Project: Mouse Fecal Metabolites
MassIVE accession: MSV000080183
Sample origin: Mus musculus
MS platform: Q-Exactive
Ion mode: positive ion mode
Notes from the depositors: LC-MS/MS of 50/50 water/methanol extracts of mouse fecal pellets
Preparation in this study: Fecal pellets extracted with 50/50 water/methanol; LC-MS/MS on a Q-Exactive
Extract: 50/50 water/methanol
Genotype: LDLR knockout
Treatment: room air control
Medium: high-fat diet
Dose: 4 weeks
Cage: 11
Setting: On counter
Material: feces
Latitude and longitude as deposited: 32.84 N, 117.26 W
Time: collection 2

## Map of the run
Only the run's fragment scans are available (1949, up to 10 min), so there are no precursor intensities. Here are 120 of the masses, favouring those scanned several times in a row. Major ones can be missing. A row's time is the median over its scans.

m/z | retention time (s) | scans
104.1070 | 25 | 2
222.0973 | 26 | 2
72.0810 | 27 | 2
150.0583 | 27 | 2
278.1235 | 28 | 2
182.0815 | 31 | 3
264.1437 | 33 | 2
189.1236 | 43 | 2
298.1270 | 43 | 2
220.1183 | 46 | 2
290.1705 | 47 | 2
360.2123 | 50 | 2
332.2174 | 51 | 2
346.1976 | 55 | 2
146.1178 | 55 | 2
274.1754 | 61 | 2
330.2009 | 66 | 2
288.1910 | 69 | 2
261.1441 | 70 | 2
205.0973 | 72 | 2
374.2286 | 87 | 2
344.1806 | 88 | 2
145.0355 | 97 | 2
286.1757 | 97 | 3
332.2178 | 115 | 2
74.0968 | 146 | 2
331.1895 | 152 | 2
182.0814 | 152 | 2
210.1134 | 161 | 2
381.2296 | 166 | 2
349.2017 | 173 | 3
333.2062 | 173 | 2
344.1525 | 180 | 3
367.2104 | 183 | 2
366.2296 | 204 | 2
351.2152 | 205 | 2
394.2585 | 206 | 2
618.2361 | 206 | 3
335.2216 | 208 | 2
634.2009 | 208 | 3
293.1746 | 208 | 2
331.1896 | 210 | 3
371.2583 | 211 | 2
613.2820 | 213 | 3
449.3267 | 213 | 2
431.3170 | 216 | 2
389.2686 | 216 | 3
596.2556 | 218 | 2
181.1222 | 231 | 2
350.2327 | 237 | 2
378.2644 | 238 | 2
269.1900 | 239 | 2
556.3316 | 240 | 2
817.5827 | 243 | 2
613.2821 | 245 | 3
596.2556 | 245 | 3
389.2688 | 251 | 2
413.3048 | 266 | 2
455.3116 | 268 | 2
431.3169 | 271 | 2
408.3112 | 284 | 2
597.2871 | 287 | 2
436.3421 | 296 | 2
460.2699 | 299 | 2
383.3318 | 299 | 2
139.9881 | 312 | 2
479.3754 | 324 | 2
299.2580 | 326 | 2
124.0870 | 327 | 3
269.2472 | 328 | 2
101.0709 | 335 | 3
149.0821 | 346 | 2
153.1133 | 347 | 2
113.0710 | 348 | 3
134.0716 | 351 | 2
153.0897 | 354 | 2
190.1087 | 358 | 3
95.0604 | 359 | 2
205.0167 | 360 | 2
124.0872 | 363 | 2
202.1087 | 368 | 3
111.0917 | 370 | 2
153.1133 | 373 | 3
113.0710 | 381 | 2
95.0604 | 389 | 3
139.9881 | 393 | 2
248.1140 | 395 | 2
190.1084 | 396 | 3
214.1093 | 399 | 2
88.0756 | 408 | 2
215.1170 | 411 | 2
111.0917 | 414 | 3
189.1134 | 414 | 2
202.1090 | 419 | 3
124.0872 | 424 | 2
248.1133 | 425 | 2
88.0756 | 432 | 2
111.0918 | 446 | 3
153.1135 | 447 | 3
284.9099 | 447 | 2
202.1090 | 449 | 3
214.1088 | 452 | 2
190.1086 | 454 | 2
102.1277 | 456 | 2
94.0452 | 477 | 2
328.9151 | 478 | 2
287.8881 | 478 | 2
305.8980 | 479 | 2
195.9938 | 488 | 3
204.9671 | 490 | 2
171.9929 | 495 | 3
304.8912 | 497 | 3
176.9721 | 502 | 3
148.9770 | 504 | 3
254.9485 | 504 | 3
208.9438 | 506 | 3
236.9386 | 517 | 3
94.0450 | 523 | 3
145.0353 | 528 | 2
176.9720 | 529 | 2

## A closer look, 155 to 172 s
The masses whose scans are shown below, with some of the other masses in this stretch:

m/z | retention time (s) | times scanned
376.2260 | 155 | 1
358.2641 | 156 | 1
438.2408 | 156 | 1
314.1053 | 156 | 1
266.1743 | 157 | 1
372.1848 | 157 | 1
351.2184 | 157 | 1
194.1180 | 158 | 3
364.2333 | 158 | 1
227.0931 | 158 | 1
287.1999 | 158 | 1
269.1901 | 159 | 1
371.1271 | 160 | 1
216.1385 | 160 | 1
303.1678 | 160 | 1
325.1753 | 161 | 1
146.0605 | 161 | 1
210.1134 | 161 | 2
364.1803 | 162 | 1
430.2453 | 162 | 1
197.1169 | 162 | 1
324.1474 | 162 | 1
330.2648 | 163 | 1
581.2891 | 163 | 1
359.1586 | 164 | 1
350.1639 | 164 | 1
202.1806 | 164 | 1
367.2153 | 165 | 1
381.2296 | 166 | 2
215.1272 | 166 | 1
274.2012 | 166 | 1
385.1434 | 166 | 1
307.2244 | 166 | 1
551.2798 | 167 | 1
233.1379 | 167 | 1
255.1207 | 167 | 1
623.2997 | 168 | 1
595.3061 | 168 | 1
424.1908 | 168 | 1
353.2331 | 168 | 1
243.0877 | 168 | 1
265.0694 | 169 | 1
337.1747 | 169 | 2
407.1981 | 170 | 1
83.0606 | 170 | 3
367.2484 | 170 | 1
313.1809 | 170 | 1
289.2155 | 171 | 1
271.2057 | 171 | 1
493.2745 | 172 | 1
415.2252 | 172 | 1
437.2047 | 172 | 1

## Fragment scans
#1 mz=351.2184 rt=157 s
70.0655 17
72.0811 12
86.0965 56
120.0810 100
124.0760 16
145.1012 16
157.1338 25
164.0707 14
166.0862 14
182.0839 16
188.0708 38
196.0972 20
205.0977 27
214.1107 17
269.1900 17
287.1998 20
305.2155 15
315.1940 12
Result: Small ions: 157.1338 C8H17N2O+, 145.1012 C11H13+, 124.0760 C7H10NO+, 120.0810 C8H10N+, 86.0965 C5H12N+, 72.0811 C4H10N+, 70.0655 C4H8N+.

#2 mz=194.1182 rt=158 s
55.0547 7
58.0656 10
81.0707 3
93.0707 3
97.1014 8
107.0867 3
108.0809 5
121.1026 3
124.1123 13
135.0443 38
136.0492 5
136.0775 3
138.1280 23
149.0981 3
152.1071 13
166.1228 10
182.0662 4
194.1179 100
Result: The ion is C11H16NO2+.
Annotated peaks:
194.1179 = precursor
166.1228 = C10H16NO+ (CO lost)
152.1071 = C9H14NO+ (C2H2O lost)
138.1280 = C9H16N+ (C2O2 lost)
135.0443 = C8H7O2+ (C3H9N lost)
124.1123 = C8H14N+ (C3H2O2 lost)
108.0809 = C7H10N+ (C4H6O2 lost)
97.1014 = C7H13+ (C4H3NO2 lost)
93.0707 = C7H9+
81.0707 = C6H9+
58.0656 = C3H8N+
55.0547 = C4H7+

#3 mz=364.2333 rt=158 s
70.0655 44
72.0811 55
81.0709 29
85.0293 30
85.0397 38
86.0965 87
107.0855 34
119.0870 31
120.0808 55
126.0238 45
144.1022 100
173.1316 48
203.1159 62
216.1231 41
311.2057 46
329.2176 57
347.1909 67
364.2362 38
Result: Tentative composition C17H34NO7+. This ion alone may not settle the call.
Annotated peaks:
364.2362 = precursor
311.2057 = C14H31O7+ (C3H3N lost)
216.1231 = C10H18NO4+
173.1316 = C13H17+
144.1022 = C7H14NO2+
120.0808 = C8H10N+
107.0855 = C8H11+
86.0965 = C5H12N+
85.0293 = C4H5O2+
81.0709 = C6H9+
72.0811 = C4H10N+
70.0655 = C4H8N+

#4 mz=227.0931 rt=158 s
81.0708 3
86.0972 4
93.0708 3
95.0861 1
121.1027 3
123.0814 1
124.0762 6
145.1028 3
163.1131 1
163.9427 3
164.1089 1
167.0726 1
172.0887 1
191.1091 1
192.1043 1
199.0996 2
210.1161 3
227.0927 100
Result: Tentative composition C12H11N4O+. The call may need more than this one scan.

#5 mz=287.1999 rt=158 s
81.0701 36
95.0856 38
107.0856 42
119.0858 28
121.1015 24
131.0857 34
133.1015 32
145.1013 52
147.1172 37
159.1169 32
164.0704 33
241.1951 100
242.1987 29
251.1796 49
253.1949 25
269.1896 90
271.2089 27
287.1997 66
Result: Neutral losses: H2O to 269.1896, 2 H2O to 251.1796, CH2O2 to 241.1951. Small ions: 159.1169 C12H15+, 147.1172 C11H15+, 145.1013 C11H13+, 133.1015 C10H13+, 131.0857 C10H11+, 121.1015 C9H13+, 119.0858 C9H11+, 107.0856 C8H11+, 95.0856 C7H11+, 81.0701 C6H9+.

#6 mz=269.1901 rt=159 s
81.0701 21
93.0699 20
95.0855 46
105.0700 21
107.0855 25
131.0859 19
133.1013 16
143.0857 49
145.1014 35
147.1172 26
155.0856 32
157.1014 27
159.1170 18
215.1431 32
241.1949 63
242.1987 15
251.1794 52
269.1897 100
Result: The ion is C19H25O+.
Annotated peaks:
269.1897 = precursor
251.1794 = C19H23+ (H2O lost)
241.1949 = C18H25+ (CO lost)
215.1431 = C15H19O+ (C4H6 lost)
159.1170 = C12H15+
157.1014 = C12H13+
155.0856 = C12H11+
147.1172 = C11H15+
145.1014 = C11H13+
143.0857 = C11H11+
133.1013 = C10H13+
131.0859 = C10H11+
107.0855 = C8H11+
105.0700 = C8H9+
95.0855 = C7H11+
93.0699 = C7H9+
81.0701 = C6H9+

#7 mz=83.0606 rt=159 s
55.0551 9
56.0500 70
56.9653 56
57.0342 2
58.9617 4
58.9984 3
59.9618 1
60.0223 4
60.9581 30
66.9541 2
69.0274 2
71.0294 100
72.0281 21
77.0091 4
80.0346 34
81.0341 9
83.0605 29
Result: The ion is C4H7N2+. A better scan would help confirm this. Some main peaks are unassigned, so the spectrum may be mixed.

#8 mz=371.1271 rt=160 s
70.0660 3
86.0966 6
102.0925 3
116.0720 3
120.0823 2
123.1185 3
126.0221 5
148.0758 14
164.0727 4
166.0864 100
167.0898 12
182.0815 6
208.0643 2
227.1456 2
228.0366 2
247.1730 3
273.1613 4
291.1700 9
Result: Small ions: 86.0966 C5H12N+. Tentative formulas, best first: C16H23N2O6S+ 0.25.

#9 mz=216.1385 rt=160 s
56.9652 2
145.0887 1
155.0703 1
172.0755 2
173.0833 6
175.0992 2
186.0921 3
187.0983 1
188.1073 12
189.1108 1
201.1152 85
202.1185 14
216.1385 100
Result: The ion is C14H18NO+.
Annotated peaks:
216.1385 = precursor
201.1152 = C13H15NO+•
188.1073 = C12H14NO+ (C2H4 lost)

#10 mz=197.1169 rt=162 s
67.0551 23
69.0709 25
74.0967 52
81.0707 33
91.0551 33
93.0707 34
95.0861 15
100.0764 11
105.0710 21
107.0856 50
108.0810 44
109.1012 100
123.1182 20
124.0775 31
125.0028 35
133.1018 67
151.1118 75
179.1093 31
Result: The ion is C11H17O3+.
Annotated peaks:
151.1118 = C10H15O+ (CH2O2 lost)
133.1018 = C10H13+ (CH2O2 + H2O lost)
109.1012 = C8H13+ (C3H4O3 lost)
107.0856 = C8H11+ (C3H6O3 lost)
95.0861 = C7H11+
93.0707 = C7H9+
91.0551 = C7H7+
81.0707 = C6H9+
69.0709 = C5H9+
67.0551 = C5H7+

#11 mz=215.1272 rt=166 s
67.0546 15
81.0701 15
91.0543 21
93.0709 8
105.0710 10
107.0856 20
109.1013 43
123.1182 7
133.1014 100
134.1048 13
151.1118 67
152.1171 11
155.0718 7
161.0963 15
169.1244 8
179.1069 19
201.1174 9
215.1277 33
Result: Tentatively the lipid FA 11:2;O2 (C11H18O4, [M+H]+).
Annotated peaks:
215.1277 = precursor
179.1069 = C11H15O2+ (2 H2O lost)
161.0963 = C11H13O+ (3 H2O lost)
151.1118 = C10H15O+ (CH2O2 + H2O lost)
133.1014 = C10H13+
109.1013 = C8H13+
107.0856 = C8H11+
93.0709 = C7H9+
91.0543 = C7H7+
81.0701 = C6H9+
67.0546 = C5H7+

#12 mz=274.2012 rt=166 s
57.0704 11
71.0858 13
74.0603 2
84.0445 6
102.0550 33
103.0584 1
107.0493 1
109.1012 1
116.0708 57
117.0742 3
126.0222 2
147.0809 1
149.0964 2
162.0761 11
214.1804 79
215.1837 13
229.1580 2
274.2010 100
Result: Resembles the [M+H]+ spectrum of a known compound (CCCCCCCCNC(CC(=O)O)C(=O)O, m/z 246.1700); the precursor differs by +C2H4. That gives C14H27NO4 ([M+H]+). Treat the relationship as a lead only.
Annotated peaks:
274.2010 = precursor
214.1804 = C12H24NO2+ (C2H4O2 lost)
162.0761 = C6H12NO4+
116.0708 = C5H10NO2+
102.0550 = C4H8NO2+
84.0445 = C4H6NO+
71.0858 = C5H11+
57.0704 = C4H9+

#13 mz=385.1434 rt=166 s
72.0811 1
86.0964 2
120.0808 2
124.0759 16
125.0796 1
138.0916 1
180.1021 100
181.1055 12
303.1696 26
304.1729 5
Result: Small ions: 124.0759 C7H10NO+. Tentative formulas, best first: C17H25N2O6S+ 0.28.

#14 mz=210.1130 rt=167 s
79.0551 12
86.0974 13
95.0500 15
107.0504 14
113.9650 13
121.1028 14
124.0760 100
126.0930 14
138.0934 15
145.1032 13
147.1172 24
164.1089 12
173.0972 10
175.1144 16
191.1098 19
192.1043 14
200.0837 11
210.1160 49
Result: The ion is C11H16NO3+. A better scan would help confirm this.

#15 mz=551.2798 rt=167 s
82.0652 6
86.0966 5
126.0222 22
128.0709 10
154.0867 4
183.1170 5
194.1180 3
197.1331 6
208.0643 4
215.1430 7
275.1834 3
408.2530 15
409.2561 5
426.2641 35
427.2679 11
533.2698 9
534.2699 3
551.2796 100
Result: Neutral losses: H2O to 533.2698. Small ions: 154.0867 C8H12NO2+, 128.0709 C6H10NO2+, 86.0966 C5H12N+, 82.0652 C5H8N+. Tentative formulas, best first: C28H43N2O7S+ 0.16.

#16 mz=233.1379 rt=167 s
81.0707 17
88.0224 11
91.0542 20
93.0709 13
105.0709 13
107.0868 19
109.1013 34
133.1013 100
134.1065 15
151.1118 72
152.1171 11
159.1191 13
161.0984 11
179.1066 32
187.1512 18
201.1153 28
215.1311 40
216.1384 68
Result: Tentatively 3-hydroxyundecanedioic acid, O=C(O)CCCCCCCC(O)CC(=O)O or a related isomer (C11H20O5, [M+H]+).
Structure candidates for C11H20O5 [M+H]+, most likely first:
3-hydroxyundecanedioic acid, O=C(O)CCCCCCCC(O)CC(=O)O, p=35%
other, p=65%
Annotated peaks:
179.1066 = C11H15O2+ (3 H2O lost)
151.1118 = C10H15O+
133.1013 = C10H13+
109.1013 = C8H13+
105.0709 = C8H9+
93.0709 = C7H9+
91.0542 = C7H7+
81.0707 = C6H9+

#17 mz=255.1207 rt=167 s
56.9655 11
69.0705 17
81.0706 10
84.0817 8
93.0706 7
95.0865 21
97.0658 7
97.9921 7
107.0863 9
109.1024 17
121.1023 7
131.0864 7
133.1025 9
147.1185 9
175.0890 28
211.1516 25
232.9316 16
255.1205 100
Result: Elutes with scan 16, and together they fit one molecule, C11H20O5, as [M+H]+ there and [M+Na]+ here. Without that clue: Small ions: 131.0864 C10H11+, 97.0658 C6H9O+, 95.0865 C7H11+, 93.0706 C7H9+, 84.0817 C5H10N+, 81.0706 C6H9+, 69.0705 C5H9+.

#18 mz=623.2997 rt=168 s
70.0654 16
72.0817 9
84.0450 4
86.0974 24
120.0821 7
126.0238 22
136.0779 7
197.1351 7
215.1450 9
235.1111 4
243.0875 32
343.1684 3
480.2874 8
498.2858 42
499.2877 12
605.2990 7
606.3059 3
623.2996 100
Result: Small ions: 86.0974 C5H12N+, 84.0450 C4H6NO+, 72.0817 C4H10N+, 70.0654 C4H8N+.

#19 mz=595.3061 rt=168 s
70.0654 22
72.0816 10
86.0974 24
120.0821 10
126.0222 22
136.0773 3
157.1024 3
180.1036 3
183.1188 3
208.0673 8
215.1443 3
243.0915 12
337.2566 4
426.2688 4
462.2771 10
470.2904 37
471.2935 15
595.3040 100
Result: Small ions: 86.0974 C5H12N+, 72.0816 C4H10N+, 70.0654 C4H8N+.

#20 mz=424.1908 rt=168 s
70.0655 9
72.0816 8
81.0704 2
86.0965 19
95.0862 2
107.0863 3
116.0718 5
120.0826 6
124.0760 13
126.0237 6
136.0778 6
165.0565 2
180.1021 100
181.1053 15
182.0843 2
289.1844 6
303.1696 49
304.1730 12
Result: Small ions: 124.0760 C7H10NO+, 86.0965 C5H12N+, 72.0816 C4H10N+, 70.0655 C4H8N+.

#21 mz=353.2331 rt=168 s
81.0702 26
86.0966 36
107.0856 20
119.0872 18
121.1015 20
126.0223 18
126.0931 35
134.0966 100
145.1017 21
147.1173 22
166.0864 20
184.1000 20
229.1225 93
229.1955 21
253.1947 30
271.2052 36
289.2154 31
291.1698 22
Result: Small ions: 147.1173 C11H15+, 145.1017 C11H13+, 134.0966 C9H12N+, 121.1015 C9H13+, 107.0856 C8H11+, 86.0966 C5H12N+, 81.0702 C6H9+. Tentative formulas, best first: C21H29N4O+ 0.27.

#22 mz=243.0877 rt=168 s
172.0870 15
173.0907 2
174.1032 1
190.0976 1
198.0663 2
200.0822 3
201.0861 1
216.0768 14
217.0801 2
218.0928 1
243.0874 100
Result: Level 2: lumichrome | C12H10N4O2 | [M+H]+ | n1c(O)nc2nc3cc(C)c(C)cc3nc2c1O.
Annotated peaks:
243.0874 = precursor
216.0768 = C11H10N3O2+ (HCN lost)
200.0822 = C11H10N3O+ (HNCO lost)
198.0663 = C11H8N3O+ (CH3NO lost)
172.0870 = C10H10N3+ (C2HNO2 lost)

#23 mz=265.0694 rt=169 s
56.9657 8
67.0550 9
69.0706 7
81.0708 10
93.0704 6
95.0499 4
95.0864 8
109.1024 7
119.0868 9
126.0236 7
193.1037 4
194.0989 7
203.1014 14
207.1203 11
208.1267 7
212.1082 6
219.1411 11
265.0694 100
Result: Elutes with scan 22, and the two masses fit one molecule, C12H10N4O2, as [M+H]+ there and [M+Na]+ here. That would make the ion C12H10N4NaO2+.

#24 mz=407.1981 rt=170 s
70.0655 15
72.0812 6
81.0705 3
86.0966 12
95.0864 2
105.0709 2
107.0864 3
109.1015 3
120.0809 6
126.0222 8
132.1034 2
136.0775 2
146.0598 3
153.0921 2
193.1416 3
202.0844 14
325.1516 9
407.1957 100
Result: Small ions: 120.0809 C8H10N+, 109.1015 C8H13+, 107.0864 C8H11+, 105.0709 C8H9+, 95.0864 C7H11+, 86.0966 C5H12N+, 81.0705 C6H9+, 72.0812 C4H10N+, 70.0655 C4H8N+.

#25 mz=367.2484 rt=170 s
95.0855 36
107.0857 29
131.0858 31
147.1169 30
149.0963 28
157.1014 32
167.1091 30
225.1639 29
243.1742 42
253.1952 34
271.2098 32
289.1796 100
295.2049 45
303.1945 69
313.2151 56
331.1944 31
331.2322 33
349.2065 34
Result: C21H35O5+; most likely C21H34O5 as [M+H]+. No structure assigned. A better scan would help confirm this.
Structure candidates for C21H34O5 [M+H]+, most likely first:
CC12CCC(O)CC1CCC1C2C(O)CC2(C)C1CCC2(O)C(=O)CO, p=29%
other, p=71%
Annotated peaks:
313.2151 = C21H29O2+ (3 H2O lost)
303.1945 = C19H27O3+
295.2049 = C21H27O+
289.1796 = C18H25O3+
253.1952 = C19H25+
157.1014 = C12H13+
149.0963 = C10H13O+
147.1169 = C11H15+
131.0858 = C10H11+
107.0857 = C8H11+
95.0855 = C7H11+

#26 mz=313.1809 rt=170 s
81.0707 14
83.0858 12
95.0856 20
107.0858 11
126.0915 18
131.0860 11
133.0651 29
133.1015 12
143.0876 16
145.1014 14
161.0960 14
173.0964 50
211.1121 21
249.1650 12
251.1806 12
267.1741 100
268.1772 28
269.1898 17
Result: The ion is C20H25O3+.
Annotated peaks:
269.1898 = C19H25O+ (CO2 lost)
267.1741 = C19H23O+ (CH2O2 lost)
251.1806 = C19H23+ (CH2O3 lost)
249.1650 = C19H21+ (CH2O2 + H2O lost)
211.1121 = C15H15O+
173.0964 = C12H13O+
161.0960 = C11H13O+
145.1014 = C11H13+
133.1015 = C10H13+
133.0651 = C9H9O+
131.0860 = C10H11+
107.0858 = C8H11+
95.0856 = C7H11+
83.0858 = C6H11+
81.0707 = C6H9+

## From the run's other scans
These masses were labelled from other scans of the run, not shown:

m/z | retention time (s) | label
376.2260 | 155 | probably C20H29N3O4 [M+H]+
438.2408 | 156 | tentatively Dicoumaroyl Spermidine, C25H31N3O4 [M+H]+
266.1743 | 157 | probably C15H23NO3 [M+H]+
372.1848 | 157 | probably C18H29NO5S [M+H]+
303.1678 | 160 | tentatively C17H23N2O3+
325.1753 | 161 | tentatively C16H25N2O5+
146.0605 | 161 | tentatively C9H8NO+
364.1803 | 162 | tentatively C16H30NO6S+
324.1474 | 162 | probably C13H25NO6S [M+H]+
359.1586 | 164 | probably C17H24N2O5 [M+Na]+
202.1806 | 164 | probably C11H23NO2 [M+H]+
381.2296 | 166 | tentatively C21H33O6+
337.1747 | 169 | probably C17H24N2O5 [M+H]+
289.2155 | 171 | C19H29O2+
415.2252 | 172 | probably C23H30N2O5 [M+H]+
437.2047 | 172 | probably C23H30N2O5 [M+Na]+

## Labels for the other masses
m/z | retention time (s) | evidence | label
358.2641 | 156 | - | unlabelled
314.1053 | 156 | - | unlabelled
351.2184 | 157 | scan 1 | unlabelled
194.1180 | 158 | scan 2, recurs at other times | C11H16NO2+ (perhaps background, or a peak's tail)
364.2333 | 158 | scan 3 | tentatively C17H34NO7+
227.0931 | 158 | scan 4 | tentatively C12H11N4O+
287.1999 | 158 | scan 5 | unlabelled
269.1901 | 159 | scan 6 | C19H25O+
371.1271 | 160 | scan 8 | unlabelled
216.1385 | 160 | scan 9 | C14H18NO+
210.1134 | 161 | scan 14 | probably C11H16NO3+
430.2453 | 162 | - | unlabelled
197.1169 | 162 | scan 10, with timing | probably [M+H-H2O]+ of the molecule that gives 215.1272 (tentatively FA 11:2;O2)
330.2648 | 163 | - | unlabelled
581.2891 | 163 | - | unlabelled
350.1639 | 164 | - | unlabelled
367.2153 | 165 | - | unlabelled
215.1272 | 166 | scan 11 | tentatively FA 11:2;O2, C11H18O4 [M+H]+
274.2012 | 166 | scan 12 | probably C14H27NO4 [M+H]+
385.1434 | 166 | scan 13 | unlabelled
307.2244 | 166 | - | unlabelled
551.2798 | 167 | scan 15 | unlabelled
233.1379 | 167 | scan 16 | tentatively 3-hydroxyundecanedioic acid or an isomer, C11H20O5 [M+H]+
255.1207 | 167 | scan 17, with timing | probably [M+Na]+ of the molecule that gives 233.1379 (tentatively 3-hydroxyundecanedioic acid or an isomer)
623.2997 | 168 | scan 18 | unlabelled
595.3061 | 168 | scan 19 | unlabelled
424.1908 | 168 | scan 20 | unlabelled
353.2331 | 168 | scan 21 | unlabelled
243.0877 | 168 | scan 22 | putatively lumichrome, C12H10N4O2 [M+H]+
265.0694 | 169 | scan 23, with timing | probably [M+Na]+ of the molecule that gives 243.0877 (putatively lumichrome)
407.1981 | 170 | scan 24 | unlabelled
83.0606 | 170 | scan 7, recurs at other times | probably C4H7N2+ (the spectrum may be mixed) (perhaps background, or a peak's tail)
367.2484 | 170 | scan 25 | probably C21H34O5 [M+H]+
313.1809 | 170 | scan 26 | C20H25O3+
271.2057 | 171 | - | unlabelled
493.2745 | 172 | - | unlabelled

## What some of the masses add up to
- At 166 s, 2 masses probably come from one molecule, tentatively FA 11:2;O2 (C11H18O4): 215.1272 [M+H]+ and 197.1169 [M+H-H2O]+.
- At 167 s, 2 masses probably come from one molecule, tentatively 3-hydroxyundecanedioic acid or an isomer (C11H20O5): 233.1379 [M+H]+ and 255.1207 [M+Na]+.
- At 168 s, 2 masses probably come from one molecule, putatively lumichrome (C12H10N4O2): 243.0877 [M+H]+ and 265.0694 [M+Na]+.